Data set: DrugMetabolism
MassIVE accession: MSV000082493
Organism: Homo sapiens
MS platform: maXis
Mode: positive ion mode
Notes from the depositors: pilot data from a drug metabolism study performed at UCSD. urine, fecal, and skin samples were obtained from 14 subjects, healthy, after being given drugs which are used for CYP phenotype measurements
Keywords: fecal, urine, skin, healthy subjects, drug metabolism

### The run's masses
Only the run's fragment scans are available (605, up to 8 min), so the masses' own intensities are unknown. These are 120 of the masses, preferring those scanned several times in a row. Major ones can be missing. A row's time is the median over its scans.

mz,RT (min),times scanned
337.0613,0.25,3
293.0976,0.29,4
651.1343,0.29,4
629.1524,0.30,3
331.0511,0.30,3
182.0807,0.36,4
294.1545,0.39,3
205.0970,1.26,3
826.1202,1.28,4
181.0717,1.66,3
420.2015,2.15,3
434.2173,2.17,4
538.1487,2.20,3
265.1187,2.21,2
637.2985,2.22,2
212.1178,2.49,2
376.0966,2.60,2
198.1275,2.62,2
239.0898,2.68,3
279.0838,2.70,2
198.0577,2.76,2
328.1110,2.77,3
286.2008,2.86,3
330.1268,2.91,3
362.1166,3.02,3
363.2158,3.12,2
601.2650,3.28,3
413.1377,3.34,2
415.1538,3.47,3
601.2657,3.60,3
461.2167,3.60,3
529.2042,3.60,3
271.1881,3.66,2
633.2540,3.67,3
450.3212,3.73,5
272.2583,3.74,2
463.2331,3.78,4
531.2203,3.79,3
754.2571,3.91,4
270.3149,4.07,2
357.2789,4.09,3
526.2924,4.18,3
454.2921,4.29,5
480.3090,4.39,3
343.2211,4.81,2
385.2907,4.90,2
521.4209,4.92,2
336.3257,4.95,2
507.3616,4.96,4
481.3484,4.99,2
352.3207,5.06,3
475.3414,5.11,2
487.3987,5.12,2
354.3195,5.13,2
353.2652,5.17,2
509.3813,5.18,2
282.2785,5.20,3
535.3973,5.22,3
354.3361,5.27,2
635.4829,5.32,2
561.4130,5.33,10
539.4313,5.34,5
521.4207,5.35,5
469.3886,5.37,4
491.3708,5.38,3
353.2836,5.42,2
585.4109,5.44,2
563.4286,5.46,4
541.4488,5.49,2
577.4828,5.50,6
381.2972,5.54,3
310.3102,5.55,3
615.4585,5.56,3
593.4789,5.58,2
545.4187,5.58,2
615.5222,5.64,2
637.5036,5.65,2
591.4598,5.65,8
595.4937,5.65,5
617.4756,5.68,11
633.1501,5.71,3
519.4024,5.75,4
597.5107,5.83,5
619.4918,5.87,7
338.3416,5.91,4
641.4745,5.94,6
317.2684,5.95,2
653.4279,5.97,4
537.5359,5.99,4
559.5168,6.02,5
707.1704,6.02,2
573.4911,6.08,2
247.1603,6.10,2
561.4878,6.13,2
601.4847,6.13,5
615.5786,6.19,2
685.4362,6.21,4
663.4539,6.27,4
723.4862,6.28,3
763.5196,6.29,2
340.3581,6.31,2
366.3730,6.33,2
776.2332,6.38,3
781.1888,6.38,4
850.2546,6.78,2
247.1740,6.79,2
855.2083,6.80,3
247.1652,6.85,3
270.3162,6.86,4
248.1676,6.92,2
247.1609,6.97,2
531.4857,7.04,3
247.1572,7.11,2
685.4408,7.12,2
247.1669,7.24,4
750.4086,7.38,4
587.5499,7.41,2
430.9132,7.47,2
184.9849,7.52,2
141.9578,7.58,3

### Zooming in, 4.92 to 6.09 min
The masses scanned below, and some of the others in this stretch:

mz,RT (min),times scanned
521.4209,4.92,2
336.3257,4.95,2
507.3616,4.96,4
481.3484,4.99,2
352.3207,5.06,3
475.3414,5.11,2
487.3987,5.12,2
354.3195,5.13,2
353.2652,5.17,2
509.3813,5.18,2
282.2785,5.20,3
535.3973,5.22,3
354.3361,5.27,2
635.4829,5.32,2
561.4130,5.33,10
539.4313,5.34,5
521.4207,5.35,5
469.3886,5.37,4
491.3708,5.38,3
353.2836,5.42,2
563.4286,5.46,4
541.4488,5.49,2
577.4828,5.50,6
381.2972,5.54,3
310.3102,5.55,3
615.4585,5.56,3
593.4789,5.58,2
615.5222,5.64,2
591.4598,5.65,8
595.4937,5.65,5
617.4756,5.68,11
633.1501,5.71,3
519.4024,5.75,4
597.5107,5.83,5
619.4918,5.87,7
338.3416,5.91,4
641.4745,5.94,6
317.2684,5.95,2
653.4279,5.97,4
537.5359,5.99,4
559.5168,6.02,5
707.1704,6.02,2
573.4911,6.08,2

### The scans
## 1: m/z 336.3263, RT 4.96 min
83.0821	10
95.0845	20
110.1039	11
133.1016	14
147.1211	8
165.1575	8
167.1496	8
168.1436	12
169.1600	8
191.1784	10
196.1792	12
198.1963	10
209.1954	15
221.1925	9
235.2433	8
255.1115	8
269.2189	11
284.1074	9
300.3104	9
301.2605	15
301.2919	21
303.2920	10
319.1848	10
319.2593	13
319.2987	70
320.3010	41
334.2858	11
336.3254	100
Neutral losses: NH3 to 319.2987. Best ion formula, uncertain: C22H42NO+.

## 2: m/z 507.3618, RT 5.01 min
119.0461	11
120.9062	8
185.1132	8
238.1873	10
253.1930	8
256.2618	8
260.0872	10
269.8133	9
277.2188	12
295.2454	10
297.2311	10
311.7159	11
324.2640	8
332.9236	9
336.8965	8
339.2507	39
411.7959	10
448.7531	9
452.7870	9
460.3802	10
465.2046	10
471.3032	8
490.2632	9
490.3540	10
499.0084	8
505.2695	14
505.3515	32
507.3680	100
Best ion formula, uncertain: C30H51O6+. This scan alone may not settle the call.

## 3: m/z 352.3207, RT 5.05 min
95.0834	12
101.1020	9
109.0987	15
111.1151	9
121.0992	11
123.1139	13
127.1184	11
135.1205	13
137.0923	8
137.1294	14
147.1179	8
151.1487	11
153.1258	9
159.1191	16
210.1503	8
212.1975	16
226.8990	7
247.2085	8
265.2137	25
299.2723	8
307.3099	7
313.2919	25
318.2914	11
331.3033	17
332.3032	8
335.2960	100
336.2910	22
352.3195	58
Best ion formula, uncertain: C22H42NO2+. (p = 0.80)

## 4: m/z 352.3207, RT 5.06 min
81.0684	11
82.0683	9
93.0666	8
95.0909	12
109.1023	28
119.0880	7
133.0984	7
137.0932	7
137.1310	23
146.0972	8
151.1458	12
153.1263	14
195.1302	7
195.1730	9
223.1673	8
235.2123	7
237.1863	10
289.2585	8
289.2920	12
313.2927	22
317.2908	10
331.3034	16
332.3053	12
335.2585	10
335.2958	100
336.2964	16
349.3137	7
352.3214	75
Best ion formula, uncertain: C22H42NO2+. (p = 0.85)

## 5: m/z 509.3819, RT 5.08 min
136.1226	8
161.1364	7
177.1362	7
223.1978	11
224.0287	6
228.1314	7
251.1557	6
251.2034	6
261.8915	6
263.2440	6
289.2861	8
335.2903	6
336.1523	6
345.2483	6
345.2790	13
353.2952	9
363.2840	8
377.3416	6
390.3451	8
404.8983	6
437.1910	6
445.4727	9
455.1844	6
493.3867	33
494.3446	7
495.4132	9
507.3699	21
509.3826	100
Neutral losses: C5H8O4 to 377.3416. Composition C30H53O6+; not identified further. This scan alone may not settle the call.

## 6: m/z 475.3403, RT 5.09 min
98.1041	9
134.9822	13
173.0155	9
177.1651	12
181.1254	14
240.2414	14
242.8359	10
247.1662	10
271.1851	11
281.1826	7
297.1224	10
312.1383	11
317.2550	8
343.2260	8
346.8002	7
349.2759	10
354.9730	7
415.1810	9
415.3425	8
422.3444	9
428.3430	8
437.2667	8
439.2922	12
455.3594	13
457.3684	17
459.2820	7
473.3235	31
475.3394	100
Best ion formula, uncertain: C27H48NaO5+. This ion alone may not settle the call.

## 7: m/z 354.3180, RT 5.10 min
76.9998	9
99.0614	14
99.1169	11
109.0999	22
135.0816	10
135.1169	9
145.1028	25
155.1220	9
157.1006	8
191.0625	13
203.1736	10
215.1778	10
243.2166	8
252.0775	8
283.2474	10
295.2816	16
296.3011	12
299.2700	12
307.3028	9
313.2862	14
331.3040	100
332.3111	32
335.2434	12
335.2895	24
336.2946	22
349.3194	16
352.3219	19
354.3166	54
Small ions: 135.1169 C10H15+, 99.1169 C7H15+. No confident formula. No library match.

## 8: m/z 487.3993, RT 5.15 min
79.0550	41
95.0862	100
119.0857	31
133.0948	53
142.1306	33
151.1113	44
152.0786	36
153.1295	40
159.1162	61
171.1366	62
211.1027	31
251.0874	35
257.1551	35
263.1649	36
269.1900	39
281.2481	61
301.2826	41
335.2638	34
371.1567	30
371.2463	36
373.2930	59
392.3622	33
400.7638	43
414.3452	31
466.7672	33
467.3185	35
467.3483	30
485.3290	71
Best ion formula, uncertain: C28H55O6+. This scan alone may not settle the call.

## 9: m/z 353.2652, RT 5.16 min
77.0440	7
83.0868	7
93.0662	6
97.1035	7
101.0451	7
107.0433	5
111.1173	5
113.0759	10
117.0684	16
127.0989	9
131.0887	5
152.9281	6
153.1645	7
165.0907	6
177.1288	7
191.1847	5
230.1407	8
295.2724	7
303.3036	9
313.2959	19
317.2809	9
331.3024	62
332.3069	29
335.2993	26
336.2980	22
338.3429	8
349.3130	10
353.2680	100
Best ion formula, uncertain: C19H38NaO4+. This ion alone may not settle the call. Much of the strong signal is not assigned to this ion.

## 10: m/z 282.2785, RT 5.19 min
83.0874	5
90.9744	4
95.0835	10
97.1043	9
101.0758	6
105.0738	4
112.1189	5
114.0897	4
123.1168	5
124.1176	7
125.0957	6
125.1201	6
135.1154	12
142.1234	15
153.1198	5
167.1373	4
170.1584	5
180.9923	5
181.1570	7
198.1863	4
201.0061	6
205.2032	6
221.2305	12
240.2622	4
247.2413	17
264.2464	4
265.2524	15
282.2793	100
Neutral losses: NH3 to 265.2524, H2O + NH3 to 247.2413. Composition C18H36NO+; not identified further.

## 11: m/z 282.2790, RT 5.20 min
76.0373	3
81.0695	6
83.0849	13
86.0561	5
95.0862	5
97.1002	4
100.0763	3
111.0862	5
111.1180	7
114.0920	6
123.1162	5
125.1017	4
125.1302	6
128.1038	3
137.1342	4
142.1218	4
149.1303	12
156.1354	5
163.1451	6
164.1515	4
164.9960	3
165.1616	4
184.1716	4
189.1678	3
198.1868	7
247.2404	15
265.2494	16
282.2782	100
Neutral losses: NH3 to 265.2494, H2O + NH3 to 247.2404. Probably FA 18:1 amide, C18H35NO, as [M+H]+. (p = 0.74)

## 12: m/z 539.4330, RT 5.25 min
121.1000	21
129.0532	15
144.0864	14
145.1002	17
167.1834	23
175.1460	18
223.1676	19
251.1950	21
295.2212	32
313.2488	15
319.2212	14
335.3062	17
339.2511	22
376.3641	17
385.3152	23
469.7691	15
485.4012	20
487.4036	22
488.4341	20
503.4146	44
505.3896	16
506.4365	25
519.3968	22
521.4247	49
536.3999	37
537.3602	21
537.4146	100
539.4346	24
Neutral losses: H2O to 521.4247, 3 H2O to 485.4012. Best ion formula, uncertain: C32H59O6+. This scan alone may not settle the call.

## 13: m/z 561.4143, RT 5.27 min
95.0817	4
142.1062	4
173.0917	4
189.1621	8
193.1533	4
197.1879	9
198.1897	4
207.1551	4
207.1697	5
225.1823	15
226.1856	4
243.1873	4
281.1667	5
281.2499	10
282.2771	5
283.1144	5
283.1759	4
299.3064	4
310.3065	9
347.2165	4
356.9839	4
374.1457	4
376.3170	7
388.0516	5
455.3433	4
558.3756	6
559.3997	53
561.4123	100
Best ion formula, uncertain: C32H58NaO6+. This scan alone may not settle the call.

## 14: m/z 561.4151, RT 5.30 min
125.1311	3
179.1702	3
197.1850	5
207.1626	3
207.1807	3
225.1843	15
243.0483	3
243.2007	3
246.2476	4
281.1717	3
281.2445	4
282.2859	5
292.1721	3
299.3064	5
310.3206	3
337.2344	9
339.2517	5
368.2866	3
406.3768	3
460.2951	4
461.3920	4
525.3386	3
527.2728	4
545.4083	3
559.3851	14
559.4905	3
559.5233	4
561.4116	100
Best ion formula, uncertain: C34H57O6+. This scan alone may not settle the call.

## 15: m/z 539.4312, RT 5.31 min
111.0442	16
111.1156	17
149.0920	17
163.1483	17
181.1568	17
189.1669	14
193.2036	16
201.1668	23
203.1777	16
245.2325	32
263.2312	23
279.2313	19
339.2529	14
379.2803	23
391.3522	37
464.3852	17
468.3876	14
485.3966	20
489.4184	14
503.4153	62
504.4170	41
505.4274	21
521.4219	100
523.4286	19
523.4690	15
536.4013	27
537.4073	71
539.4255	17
Neutral losses: H2O to 521.4219, 3 H2O to 485.3966. Best ion formula, uncertain: C32H59O6+. This scan alone may not settle the call.

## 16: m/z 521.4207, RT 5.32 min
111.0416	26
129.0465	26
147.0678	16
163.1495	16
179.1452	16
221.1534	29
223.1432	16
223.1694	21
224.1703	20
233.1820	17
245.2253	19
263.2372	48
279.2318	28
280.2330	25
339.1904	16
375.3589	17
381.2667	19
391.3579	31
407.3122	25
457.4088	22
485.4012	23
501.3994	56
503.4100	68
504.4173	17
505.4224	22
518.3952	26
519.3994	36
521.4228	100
Neutral losses: H2O to 503.4100, 2 H2O to 485.4012, C6H10O4 to 375.3589. Best ion formula, uncertain: C32H57O5+. This scan alone may not settle the call.

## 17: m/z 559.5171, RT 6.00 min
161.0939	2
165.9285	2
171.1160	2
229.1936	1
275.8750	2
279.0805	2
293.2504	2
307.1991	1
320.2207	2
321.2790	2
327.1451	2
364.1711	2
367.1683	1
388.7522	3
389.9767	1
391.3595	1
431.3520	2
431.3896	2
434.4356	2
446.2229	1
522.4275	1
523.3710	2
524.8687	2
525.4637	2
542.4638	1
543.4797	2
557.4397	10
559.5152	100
Best ion formula, uncertain: C34H68N2NaO2+. This ion alone may not settle the call.

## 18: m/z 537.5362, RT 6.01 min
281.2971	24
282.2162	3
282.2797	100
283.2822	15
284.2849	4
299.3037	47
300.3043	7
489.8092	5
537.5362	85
Tentatively N-[2-(hexadecanoylamino)ethyl]hexadecanamide, CCCCCCCCCCCCCCCC(=O)NCCNC(=O)CCCCCCCCCCCCCCC or a related isomer (C34H68N2O2, [M+H]+). (p = 0.63) Likely class: Fatty Acyls. This scan alone may not settle the call.

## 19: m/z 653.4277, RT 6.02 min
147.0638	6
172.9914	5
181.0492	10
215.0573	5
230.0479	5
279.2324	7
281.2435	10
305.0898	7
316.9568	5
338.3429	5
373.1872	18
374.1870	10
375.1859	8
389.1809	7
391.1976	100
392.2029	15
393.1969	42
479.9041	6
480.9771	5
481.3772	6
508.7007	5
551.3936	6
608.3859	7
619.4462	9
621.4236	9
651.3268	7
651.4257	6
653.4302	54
Tentative formulas, best first: C35H62N2O7P+ 0.10. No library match.

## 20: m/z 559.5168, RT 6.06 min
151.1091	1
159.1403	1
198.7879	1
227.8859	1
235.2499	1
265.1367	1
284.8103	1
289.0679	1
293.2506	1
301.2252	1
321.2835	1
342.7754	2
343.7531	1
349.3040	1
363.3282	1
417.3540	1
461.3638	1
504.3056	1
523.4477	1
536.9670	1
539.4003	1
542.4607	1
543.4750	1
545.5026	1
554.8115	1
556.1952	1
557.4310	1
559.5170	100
Elutes with scan 18, and together they fit one molecule, C34H68N2O2, as [M+H]+ there and [M+Na]+ here. So this ion is probably C34H68N2NaO2+.

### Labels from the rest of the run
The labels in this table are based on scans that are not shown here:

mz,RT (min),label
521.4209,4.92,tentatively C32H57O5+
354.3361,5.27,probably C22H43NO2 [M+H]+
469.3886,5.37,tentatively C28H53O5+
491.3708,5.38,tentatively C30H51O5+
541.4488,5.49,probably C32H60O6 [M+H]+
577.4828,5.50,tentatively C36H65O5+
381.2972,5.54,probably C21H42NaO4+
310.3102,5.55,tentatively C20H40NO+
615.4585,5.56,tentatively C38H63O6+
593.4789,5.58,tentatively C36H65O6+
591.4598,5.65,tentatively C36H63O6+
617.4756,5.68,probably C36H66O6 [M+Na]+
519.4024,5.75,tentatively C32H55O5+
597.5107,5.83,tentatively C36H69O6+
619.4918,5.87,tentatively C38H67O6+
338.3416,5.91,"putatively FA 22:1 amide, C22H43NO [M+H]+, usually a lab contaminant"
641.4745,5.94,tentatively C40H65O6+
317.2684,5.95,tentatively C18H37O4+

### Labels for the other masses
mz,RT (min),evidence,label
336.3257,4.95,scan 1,tentatively C22H42NO+
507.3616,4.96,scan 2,tentatively C30H51O6+
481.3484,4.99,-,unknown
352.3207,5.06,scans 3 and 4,tentatively C22H42NO2+
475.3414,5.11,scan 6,tentatively C27H48NaO5+
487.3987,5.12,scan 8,tentatively C28H55O6+
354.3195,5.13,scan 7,unknown
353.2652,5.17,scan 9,tentatively C19H38NaO4+ (the spectrum may be mixed)
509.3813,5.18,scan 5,probably C30H53O6+
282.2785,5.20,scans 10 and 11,"likely FA 18:1 amide, C18H35NO [M+H]+, usually a lab contaminant"
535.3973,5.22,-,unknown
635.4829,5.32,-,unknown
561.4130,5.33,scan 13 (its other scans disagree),tentatively C32H58NaO6+
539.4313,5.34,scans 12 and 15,tentatively C32H59O6+
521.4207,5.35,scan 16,tentatively C32H57O5+
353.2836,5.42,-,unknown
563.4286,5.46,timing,probably [M+Na]+ of the molecule that gives 541.4488 (C32H60O6)
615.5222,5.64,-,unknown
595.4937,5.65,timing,probably [M+H]+ of the molecule that gives 617.4756 (C36H66O6)
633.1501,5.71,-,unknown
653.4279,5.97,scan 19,unknown
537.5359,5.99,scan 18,"tentatively N-[2-(hexadecanoylamino)ethyl]hexadecanamide or an isomer, C34H68N2O2 [M+H]+, usually a lab contaminant"
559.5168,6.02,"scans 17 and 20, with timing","probably [M+Na]+ of the molecule that gives 537.5359 (tentatively N-[2-(hexadecanoylamino)ethyl]hexadecanamide or an isomer), usually a lab contaminant"
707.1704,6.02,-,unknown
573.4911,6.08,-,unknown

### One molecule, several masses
- At 5.49 min, 2 masses probably come from one molecule, C32H60O6: 541.4488 [M+H]+ and 563.4286 [M+Na]+.
- At 5.68 min, 2 masses probably come from one molecule, C36H66O6: 617.4756 [M+Na]+ and 595.4937 [M+H]+.
- At 5.99 min, 2 masses probably come from one molecule, tentatively N-[2-(hexadecanoylamino)ethyl]hexadecanamide or an isomer (C34H68N2O2), usually a lab contaminant: 537.5359 [M+H]+ and 559.5168 [M+Na]+.